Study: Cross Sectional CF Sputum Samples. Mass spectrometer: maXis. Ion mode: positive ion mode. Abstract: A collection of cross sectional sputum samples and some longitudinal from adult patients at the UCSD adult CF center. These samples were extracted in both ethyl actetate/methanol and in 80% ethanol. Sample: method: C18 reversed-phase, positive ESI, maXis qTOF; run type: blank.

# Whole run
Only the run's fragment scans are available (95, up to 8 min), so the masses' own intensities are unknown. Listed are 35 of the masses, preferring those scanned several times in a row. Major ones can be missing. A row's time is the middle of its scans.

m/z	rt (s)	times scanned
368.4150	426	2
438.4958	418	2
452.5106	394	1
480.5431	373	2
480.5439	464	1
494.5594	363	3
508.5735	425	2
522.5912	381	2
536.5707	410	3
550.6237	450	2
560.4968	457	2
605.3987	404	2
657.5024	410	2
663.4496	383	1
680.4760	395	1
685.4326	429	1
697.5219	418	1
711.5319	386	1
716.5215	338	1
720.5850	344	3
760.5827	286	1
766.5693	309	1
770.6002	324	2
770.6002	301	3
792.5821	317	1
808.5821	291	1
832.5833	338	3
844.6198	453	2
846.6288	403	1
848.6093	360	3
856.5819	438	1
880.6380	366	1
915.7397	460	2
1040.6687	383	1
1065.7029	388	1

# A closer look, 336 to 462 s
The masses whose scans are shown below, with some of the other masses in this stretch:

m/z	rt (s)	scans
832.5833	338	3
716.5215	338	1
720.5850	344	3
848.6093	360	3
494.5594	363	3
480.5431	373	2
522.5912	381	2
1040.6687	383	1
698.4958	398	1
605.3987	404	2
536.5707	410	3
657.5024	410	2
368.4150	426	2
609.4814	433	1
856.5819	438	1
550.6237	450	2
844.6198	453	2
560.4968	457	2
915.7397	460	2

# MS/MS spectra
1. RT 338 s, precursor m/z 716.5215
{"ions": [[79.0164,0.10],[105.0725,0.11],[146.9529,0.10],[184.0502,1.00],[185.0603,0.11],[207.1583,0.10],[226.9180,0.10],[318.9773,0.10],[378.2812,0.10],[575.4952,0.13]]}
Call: A weak lead: PE 34:2, C39H74NO8P, [M+H]+.

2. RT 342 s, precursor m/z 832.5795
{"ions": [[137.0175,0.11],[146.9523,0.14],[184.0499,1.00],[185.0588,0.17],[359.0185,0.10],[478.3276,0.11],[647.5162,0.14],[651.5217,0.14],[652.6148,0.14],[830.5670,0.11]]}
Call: Unknown.

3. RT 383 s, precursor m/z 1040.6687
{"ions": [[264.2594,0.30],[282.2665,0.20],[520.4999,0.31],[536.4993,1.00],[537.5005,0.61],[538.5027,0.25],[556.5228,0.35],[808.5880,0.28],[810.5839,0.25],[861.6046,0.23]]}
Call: Unassigned.

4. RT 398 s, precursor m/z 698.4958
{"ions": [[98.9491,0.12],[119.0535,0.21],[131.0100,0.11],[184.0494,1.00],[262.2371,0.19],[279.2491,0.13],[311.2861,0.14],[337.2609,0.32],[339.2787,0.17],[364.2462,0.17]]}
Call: Not annotated.

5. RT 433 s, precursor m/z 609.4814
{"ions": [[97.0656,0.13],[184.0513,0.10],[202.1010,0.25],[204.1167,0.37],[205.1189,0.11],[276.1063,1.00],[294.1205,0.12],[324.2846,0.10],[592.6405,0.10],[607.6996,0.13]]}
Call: Low-mass fragments fit 97.0656 C6H9O+.

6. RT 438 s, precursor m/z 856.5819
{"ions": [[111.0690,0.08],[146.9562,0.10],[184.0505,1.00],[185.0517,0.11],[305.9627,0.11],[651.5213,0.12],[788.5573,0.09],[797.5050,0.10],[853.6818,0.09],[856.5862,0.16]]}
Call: Precursor loses C3H9N to 797.5050. Best ion formula, uncertain: C48H84NNaO8P+.

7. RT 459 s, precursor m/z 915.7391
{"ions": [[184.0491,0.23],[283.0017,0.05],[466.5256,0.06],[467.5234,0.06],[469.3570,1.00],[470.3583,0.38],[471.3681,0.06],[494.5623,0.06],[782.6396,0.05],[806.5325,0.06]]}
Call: Best ion formula, uncertain: C58H100NaO6+.

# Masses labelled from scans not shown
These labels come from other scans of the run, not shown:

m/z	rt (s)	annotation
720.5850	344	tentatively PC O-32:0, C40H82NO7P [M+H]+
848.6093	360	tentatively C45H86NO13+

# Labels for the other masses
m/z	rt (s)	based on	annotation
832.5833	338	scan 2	unknown
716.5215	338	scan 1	tentatively PE 34:2, C39H74NO8P [M+H]+
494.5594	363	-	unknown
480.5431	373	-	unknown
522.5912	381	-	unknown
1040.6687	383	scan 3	unknown
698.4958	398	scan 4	unknown
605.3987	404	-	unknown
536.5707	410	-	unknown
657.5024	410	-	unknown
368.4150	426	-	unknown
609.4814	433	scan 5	unknown
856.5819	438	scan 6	tentatively C48H84NNaO8P+
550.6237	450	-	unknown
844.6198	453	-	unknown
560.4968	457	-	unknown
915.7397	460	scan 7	tentatively C58H100NaO6+